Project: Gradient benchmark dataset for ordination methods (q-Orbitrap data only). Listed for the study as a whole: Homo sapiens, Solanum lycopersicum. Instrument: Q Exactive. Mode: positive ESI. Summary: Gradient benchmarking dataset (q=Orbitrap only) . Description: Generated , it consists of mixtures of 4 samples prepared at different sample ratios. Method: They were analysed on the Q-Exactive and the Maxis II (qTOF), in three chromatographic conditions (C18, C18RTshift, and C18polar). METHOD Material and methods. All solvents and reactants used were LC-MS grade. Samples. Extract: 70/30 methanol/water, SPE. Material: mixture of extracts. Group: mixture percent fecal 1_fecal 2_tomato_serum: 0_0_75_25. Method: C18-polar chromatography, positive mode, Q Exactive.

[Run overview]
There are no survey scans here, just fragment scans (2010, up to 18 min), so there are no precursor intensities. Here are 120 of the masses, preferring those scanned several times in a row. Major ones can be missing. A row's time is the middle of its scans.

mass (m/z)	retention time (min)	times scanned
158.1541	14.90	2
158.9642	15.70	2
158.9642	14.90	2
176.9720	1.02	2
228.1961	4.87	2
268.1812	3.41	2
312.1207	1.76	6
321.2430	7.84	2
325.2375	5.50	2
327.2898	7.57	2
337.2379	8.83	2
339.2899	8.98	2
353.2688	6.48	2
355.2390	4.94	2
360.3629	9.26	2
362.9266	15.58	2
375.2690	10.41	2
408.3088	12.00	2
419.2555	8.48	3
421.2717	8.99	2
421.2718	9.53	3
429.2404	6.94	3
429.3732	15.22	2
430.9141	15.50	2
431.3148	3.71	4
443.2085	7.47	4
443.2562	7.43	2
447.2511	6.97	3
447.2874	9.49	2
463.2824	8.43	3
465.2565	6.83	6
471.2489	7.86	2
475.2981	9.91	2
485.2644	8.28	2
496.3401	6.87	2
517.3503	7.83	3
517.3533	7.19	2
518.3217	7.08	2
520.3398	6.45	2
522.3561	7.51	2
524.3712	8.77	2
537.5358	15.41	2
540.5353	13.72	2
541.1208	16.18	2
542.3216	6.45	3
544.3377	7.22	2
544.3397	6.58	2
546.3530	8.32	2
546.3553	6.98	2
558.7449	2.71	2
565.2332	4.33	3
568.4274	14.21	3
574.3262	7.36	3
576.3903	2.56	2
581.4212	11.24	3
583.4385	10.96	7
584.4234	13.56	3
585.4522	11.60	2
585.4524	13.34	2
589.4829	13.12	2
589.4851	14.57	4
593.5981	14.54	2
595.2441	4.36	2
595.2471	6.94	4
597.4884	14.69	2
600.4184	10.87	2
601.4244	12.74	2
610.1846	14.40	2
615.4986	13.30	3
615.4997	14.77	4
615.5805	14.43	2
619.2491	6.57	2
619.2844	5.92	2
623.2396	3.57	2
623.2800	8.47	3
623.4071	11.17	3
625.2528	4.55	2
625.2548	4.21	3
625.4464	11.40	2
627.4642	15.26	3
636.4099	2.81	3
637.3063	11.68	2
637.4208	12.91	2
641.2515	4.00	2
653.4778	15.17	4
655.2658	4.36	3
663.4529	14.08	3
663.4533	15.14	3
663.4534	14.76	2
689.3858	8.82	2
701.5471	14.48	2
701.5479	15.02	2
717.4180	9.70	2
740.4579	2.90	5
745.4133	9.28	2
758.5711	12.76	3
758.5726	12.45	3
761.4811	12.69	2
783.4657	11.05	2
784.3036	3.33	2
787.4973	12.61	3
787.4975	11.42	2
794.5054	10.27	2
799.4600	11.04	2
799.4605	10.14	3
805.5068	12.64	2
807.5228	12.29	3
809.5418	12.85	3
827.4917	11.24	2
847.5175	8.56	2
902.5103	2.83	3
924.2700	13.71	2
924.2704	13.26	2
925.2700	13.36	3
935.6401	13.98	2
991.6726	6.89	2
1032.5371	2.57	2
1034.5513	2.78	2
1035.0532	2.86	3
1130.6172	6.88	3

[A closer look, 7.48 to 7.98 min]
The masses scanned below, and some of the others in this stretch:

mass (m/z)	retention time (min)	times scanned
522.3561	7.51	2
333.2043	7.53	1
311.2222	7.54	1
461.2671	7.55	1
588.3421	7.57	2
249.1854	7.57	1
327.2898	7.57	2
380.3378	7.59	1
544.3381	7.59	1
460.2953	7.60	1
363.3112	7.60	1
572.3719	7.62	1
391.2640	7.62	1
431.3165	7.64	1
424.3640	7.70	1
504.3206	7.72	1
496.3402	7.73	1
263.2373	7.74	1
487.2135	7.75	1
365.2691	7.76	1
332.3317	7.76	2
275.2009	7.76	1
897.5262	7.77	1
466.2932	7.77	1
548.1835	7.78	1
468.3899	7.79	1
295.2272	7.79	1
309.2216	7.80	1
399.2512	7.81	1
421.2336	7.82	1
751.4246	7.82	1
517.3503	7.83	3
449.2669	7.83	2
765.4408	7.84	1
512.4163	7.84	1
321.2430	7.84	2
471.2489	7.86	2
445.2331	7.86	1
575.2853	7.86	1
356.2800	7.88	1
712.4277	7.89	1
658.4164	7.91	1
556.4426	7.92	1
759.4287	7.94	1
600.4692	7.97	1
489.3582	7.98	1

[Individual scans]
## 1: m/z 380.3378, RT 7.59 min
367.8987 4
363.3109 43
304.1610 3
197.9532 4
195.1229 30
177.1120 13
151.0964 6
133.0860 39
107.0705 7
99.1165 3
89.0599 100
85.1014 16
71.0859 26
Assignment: Likely 3,6,9,12-Tetraoxatetracosan-1-ol, CCCCCCCCCCCCOCCOCCOCCOCCO or a close isomer (C20H42O5, [M+NH4]+). Estimated probability 0.89. Likely class: Organooxygen compounds.
Possible structures for C20H42O5 [M+NH4]+ (probability): 3,6,9,12-Tetraoxatetracosan-1-ol, CCCCCCCCCCCCOCCOCCOCCOCCO: 41% | 2-[2-[2-[2-(3-methylundecoxy)ethoxy]ethoxy]ethoxy]ethanol, CCCCCCCCC(C)CCOCCOCCOCCOCCO: 6% | none of these: 53%

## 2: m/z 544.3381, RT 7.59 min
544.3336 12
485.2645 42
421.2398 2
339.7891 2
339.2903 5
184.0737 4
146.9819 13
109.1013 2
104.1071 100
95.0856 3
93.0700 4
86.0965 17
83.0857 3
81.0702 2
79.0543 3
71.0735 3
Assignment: Assigned product ions: 485.2645 C23H43NaO7P+, 146.9819 C2H5NaO4P+, 104.1071 C5H14NO+, 86.0965 C5H12N+. C26H52NO7P, seen as [M+Na]+: LPC 18:1. (lysophosphatidylcholine)

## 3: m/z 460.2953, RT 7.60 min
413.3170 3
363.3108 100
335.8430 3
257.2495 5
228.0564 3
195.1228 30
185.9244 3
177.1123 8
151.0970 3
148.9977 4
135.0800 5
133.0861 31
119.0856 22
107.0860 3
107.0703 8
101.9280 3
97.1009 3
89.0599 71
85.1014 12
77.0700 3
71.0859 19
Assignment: Likely CCCCCCCCCCCCOCCOCCOCCOCCOS(=O)(=O)O or a close isomer (C20H42O8S, [M+NH4]+). Estimated probability 0.74. Likely class: Organic sulfuric acids and derivatives.

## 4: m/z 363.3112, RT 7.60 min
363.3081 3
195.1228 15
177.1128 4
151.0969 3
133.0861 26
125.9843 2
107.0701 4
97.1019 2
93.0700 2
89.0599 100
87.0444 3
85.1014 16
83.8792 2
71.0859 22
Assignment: Elutes with scan 1, and together they fit one molecule, C20H42O5, as [M+NH4]+ there and [M+H]+ here. That would make the ion C20H43O5+.

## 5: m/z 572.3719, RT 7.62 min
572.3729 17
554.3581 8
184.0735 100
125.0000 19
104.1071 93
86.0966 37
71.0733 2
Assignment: Assigned product ions: 184.0735 C5H15NO4P+, 104.1071 C5H14NO+, 86.0966 C5H12N+. LPC 22:4, C30H54NO7P, [M+H]+; lysophosphatidylcholine by its class-specific fragments. The chain is known only by its carbons and double bonds.

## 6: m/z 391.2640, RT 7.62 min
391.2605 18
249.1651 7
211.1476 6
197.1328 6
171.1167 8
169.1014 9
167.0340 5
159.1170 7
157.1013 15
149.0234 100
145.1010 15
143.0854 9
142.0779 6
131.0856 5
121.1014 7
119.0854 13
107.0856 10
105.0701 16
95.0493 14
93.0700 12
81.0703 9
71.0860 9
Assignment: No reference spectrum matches. Formula: undetermined. By mass alone: 157.1013 C12H13+, 145.1010 C11H13+, 119.0854 C9H11+, 105.0701 C8H9+, 95.0493 C6H7O+.

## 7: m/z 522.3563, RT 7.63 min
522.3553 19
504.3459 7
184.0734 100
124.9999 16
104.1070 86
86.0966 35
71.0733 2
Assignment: Elutes with scan 2, and together they fit one molecule, C26H52NO7P, as [M+Na]+ there and [M+H]+ here. Fragments are those of a lysophosphatidylcholine. Mass fits LPC 18:1, C26H52NO7P, as [M+H]+.

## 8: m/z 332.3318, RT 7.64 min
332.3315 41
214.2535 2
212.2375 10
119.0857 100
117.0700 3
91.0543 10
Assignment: Peaks explained: 212.2375 C14H30N+, 119.0857 C9H11+, 91.0543 C7H7+. The ion is C23H42N+. Estimated probability 1.00. Likely class: Benzene and substituted derivatives.

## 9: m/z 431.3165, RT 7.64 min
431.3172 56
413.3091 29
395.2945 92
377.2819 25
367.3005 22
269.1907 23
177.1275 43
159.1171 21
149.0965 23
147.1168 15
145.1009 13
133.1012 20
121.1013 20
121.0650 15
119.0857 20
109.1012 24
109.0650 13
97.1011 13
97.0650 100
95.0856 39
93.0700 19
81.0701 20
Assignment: Peaks explained: 395.2945 C27H39O2+, 269.1907 C19H25O+, 177.1275 C12H17O+, 109.1012 C8H13+, 97.0650 C6H9O+, 95.0856 C7H11+. CC(CCCC(C)C1CCC2C3C(O)CC4=CC(=O)CCC4(C)C3CCC12C)C(=O)O or a close isomer (C27H42O4, [M+H]+). Estimated probability 0.97. Likely class: Steroids and steroid derivatives.
Possible structures for C27H42O4 [M+H]+ (probability): CC(CCCC(C)C1CCC2C3C(O)CC4=CC(=O)CCC4(C)C3CCC12C)C(=O)O: 47% | none of these: 53%

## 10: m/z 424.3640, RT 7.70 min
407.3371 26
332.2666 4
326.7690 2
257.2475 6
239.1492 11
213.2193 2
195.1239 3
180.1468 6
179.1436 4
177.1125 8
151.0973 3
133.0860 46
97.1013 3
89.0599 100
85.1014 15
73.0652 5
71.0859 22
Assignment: Laureth-5, CCCCCCCCCCCCOCCOCCOCCOCCOCCO or a close isomer (C22H46O6, [M+NH4]+). Estimated probability 0.92. Likely class: Organooxygen compounds.
Possible structures for C22H46O6 [M+NH4]+ (probability): Laureth-5, CCCCCCCCCCCCOCCOCCOCCOCCOCCO: 40% | none of these: 60%

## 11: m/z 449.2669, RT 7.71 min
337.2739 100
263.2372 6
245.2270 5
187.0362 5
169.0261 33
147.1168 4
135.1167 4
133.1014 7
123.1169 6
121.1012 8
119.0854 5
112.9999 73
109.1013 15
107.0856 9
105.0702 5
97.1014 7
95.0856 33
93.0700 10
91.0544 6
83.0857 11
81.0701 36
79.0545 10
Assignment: [M+H]+ of C22H41O7P; a weak lead is CCCCCC=CCC=CCCCCCCCC(=O)OCC(O)COP(=O)(O)OC or something close to it. Estimated probability 0.52. Likely class: Glycerophospholipids.
Possible structures for C22H41O7P [M+H]+ (probability): CCCCCC=CCC=CCCCCCCCC(=O)OCC(O)COP(=O)(O)OC: 26% | CCCCCC=CCC=CCCCCCCCC(=O)OC(CO)COP(=O)(O)OC (in silico): 5% | none of these: 69%

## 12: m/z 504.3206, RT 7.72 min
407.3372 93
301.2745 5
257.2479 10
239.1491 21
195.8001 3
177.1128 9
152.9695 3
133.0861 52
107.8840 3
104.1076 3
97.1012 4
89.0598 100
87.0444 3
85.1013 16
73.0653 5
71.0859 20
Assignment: Peaks explained: 407.3372 C22H47O6+, 133.0861 C6H13O3+, 89.0598 C4H9O2+. Likely C12-alkyl-5-ethoxy-sulfate, CCCCCCCCCCCCOCCOCCOCCOCCOCCOS(=O)(=O)O or a close isomer (C22H46O9S, [M+NH4]+). Estimated probability 0.73. Likely class: Organic sulfuric acids and derivatives.

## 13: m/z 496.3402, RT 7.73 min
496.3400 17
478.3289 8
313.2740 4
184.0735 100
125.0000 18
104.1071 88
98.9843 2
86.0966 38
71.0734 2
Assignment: Fragment formulas: 184.0735 C5H15NO4P+, 104.1071 C5H14NO+. Level 3: LPC 16:0 | C24H50NO7P | [M+H]+.

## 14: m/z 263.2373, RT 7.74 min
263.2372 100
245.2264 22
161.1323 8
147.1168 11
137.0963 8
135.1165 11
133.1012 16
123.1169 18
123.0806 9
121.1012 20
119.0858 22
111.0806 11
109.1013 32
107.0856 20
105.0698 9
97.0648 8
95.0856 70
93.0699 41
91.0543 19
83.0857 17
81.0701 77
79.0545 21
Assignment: Fragment formulas: 95.0856 C7H11+, 93.0699 C7H9+, 81.0701 C6H9+. The ion is C18H31O+. Estimated probability 1.00. Likely class: Fatty Acyls.

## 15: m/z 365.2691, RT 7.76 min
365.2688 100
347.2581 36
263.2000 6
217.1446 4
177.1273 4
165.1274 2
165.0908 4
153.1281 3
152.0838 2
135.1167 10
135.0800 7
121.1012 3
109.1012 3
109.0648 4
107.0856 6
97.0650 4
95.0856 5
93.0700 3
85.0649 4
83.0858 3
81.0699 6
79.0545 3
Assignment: The ion is C22H37O4+. Estimated probability 0.99.

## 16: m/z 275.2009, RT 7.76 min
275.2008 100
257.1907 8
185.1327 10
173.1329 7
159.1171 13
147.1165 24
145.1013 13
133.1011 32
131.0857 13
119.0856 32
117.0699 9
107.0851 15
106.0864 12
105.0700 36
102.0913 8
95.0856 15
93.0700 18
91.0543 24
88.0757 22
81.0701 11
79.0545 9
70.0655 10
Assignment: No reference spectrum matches. Formula: undetermined. Neutral losses: H2O to 257.1907. By mass alone: 147.1165 C11H15+, 133.1011 C10H13+, 119.0856 C9H11+, 105.0700 C8H9+, 91.0543 C7H7+. Commonly read as 91.0543 (benzyl or tropylium), though other structures fit.

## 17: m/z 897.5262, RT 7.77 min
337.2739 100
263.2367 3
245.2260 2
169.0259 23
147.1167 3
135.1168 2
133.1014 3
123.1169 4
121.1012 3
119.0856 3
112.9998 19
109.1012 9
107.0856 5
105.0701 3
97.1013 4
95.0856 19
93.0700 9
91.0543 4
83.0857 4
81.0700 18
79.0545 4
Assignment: Appears at about the same time as scan 11, and together they fit one molecule, C22H41O7P, as [M+H]+ there and [2M+H]+ here. The ion is then C44H83O14P2+.

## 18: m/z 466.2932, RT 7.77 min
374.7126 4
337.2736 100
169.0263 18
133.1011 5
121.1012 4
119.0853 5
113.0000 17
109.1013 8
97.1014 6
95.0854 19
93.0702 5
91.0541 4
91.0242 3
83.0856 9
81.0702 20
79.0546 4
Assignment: Comes out with scan 11, and the two masses fit one molecule, C22H41O7P, as [M+H]+ there and [M+NH4]+ here. Assigned product ions: 337.2736 C21H37O3+, 95.0854 C7H11+, 81.0702 C6H9+. [M+NH4]+ of C22H41O7P; a weak lead is CCCCCC=CCC=CCCCCCCCC(=O)OCC(O)COP(=O)(O)OC or something close to it. Estimated probability 0.51. Likely class: Glycerophospholipids.

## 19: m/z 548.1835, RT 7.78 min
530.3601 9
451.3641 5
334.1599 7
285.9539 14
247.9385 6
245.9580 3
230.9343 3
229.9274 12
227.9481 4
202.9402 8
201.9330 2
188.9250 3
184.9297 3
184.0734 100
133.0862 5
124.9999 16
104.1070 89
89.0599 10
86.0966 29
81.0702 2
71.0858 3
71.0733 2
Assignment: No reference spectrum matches. Formula: undetermined. By mass alone: 104.1070 C5H14NO+, 89.0599 C4H9O2+, 86.0966 C5H12N+. Commonly read as 104.1070 (choline), though other structures fit.

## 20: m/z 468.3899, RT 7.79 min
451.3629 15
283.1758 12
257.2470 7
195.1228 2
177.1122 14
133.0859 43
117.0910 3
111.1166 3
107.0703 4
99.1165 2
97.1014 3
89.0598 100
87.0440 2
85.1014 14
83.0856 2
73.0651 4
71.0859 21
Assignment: [M+NH4]+ of C24H50O7; a weak lead is Hexaethylene glycol monododecyl ether, CCCCCCCCCCCCOCCOCCOCCOCCOCCOCCO or something close to it. Estimated probability 0.53. Likely class: Organooxygen compounds.
Possible structures for C24H50O7 [M+NH4]+ (probability): Hexaethylene glycol monododecyl ether, CCCCCCCCCCCCOCCOCCOCCOCCOCCOCCO: 34% | none of these: 66%

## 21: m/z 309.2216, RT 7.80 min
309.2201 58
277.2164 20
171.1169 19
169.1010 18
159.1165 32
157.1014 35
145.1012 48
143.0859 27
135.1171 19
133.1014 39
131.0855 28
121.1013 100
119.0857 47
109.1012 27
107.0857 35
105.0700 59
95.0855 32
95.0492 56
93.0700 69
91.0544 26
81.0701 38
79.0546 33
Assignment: Fragments: 145.1012 C11H13+, 105.0700 C8H9+, 95.0492 C6H7O+, 93.0700 C7H9+. The ion is C22H29O+. Estimated probability 0.97.

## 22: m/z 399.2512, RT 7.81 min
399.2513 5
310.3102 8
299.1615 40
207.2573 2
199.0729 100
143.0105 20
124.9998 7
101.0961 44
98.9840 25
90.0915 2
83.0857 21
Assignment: Peaks explained: 199.0729 C6H16O5P+, 101.0961 C6H13O+. Level 3: C18H39O7P | [M+H]+ | Tri(butoxyethyl)phosphate or isomer | CCCCOCCOP(=O)(OCCOCCCC)OCCOCCCC. (Organic acids and derivatives > Organic phosphoric acids and derivatives)

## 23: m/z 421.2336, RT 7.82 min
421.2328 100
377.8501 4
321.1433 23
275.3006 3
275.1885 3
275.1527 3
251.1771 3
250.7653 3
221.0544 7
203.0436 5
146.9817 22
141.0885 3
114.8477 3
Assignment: Comes out with scan 22, and together they fit one molecule, C18H39O7P, as [M+H]+ there and [M+Na]+ here. The ion is then C18H39NaO7P+.

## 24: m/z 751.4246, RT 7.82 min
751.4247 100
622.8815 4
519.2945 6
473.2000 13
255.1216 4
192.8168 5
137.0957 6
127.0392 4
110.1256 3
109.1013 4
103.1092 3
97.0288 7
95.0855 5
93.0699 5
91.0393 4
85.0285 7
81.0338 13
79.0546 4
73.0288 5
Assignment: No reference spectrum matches. Formula candidates: C38H64NaO13+ 0.34. By mass alone: 137.0957 C9H13O+, 97.0288 C5H5O2+, 95.0855 C7H11+, 85.0285 C4H5O2+, 81.0338 C5H5O+.

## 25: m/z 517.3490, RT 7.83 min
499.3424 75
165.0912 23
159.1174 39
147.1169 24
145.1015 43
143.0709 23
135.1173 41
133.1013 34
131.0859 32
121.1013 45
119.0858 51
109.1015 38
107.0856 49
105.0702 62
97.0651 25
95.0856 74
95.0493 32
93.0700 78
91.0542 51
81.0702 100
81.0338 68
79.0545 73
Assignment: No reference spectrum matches. Formula: undetermined. By mass alone: 95.0856 C7H11+, 93.0700 C7H9+, 81.0702 C6H9+, 81.0338 C5H5O+, 79.0545 C6H7+.

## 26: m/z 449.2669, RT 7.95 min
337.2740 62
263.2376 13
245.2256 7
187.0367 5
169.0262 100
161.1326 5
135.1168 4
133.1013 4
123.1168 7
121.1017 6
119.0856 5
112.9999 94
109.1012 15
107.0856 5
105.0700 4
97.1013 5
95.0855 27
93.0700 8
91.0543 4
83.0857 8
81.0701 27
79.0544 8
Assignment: Assigned ions: 169.0262 C4H10O5P+, 112.9999 CH6O4P+. [M+H]+ of C22H41O7P; a weak lead is CCCCCC=CCC=CCCCCCCCC(=O)OCC(O)COP(=O)(O)OC or something close to it. Estimated probability 0.52. Likely class: Glycerophospholipids.
Possible structures for C22H41O7P [M+H]+ (probability): CCCCCC=CCC=CCCCCCCCC(=O)OCC(O)COP(=O)(O)OC: 26% | CCCCCC=CCC=CCCCCCCCC(=O)OC(CO)COP(=O)(O)OC (in silico): 5% | none of these: 69%

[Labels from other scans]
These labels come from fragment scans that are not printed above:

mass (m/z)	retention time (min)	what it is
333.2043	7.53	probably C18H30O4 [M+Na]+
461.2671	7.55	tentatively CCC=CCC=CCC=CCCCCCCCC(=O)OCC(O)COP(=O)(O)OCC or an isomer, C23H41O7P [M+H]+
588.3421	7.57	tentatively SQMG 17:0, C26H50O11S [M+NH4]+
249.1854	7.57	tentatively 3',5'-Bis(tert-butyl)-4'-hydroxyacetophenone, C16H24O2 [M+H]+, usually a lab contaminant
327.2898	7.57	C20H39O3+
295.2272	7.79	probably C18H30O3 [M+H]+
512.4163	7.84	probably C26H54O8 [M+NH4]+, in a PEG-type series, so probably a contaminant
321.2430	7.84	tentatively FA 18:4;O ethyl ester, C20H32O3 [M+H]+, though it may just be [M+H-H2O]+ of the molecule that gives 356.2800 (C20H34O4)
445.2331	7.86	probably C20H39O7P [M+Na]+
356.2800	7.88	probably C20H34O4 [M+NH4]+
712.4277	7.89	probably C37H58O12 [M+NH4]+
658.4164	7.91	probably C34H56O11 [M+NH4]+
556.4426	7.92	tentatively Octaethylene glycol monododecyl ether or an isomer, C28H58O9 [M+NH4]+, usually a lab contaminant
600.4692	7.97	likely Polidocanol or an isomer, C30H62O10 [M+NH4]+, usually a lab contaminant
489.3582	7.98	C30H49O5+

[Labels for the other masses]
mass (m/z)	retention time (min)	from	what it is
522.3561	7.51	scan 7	LPC 18:1, C26H52NO7P [M+H]+
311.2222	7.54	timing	probably [M+H]+ of the molecule that gives 333.2043 (C18H30O4)
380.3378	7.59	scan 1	likely 3,6,9,12-Tetraoxatetracosan-1-ol or an isomer, C20H42O5 [M+NH4]+, usually a lab contaminant
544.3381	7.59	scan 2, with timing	probably [M+Na]+ of the molecule that gives 522.3561 (LPC 18:1)
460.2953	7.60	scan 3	likely CCCCCCCCCCCCOCCOCCOCCOCCOS(=O)(=O)O or an isomer, C20H42O8S [M+NH4]+, usually a lab contaminant
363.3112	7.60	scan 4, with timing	probably [M+H]+ of the molecule that gives 380.3378 (likely 3,6,9,12-Tetraoxatetracosan-1-ol or an isomer), usually a lab contaminant
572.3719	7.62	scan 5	LPC 22:4, C30H54NO7P [M+H]+
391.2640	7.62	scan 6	no label
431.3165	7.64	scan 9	CC(CCCC(C)C1CCC2C3C(O)CC4=CC(=O)CCC4(C)C3CCC12C)C(=O)O or an isomer, C27H42O4 [M+H]+
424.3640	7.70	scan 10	Laureth-5 or an isomer, C22H46O6 [M+NH4]+, usually a lab contaminant
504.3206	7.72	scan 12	likely C12-alkyl-5-ethoxy-sulfate or an isomer, C22H46O9S [M+NH4]+, usually a lab contaminant
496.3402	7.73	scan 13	LPC 16:0, C24H50NO7P [M+H]+
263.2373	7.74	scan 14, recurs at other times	C18H31O+ (perhaps background, or a peak's tail)
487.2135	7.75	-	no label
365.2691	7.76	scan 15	C22H37O4+
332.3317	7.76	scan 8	C23H42N+
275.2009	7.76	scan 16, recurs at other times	no label (perhaps background, or a peak's tail)
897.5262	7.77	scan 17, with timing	probably [2M+H]+ of the molecule that gives 449.2669 (tentatively CCCCCC=CCC=CCCCCCCCC(=O)OCC(O)COP(=O)(O)OC or an isomer)
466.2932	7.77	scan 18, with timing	probably [M+NH4]+ of the molecule that gives 449.2669 (tentatively CCCCCC=CCC=CCCCCCCCC(=O)OCC(O)COP(=O)(O)OC or an isomer)
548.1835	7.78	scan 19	no label
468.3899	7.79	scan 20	tentatively Hexaethylene glycol monododecyl ether or an isomer, C24H50O7 [M+NH4]+, usually a lab contaminant
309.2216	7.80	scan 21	C22H29O+
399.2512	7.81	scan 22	tentatively Tri(butoxyethyl)phosphate or an isomer, C18H39O7P [M+H]+, usually a lab contaminant
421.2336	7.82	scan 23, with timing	probably [M+Na]+ of the molecule that gives 399.2512 (tentatively Tri(butoxyethyl)phosphate or an isomer), usually a lab contaminant
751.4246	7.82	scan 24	no label
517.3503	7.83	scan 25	no label
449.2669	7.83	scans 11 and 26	tentatively CCCCCC=CCC=CCCCCCCCC(=O)OCC(O)COP(=O)(O)OC or an isomer, C22H41O7P [M+H]+
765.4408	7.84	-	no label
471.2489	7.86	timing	probably [M+Na]+ of the molecule that gives 449.2669 (tentatively CCCCCC=CCC=CCCCCCCCC(=O)OCC(O)COP(=O)(O)OC or an isomer)
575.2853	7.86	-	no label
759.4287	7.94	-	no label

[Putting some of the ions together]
- At 7.51 min, 2 masses probably come from one molecule, LPC 18:1 (C26H52NO7P): 522.3561 [M+H]+ and 544.3381 [M+Na]+.
- At 7.53 min, 2 masses probably come from one molecule, C18H30O4: 333.2043 [M+Na]+ and 311.2222 [M+H]+.
- At 7.59 min, 2 masses probably come from one molecule, likely 3,6,9,12-Tetraoxatetracosan-1-ol or an isomer (C20H42O5), usually a lab contaminant: 380.3378 [M+NH4]+ and 363.3112 [M+H]+.
- At 7.81 min, 2 masses probably come from one molecule, tentatively Tri(butoxyethyl)phosphate or an isomer (C18H39O7P), usually a lab contaminant: 399.2512 [M+H]+ and 421.2336 [M+Na]+.
- At 7.83 min, 4 masses probably come from one molecule, tentatively CCCCCC=CCC=CCCCCCCCC(=O)OCC(O)COP(=O)(O)OC or an isomer (C22H41O7P): 449.2669 [M+H]+, 471.2489 [M+Na]+, 466.2932 [M+NH4]+ and 897.5262 [2M+H]+.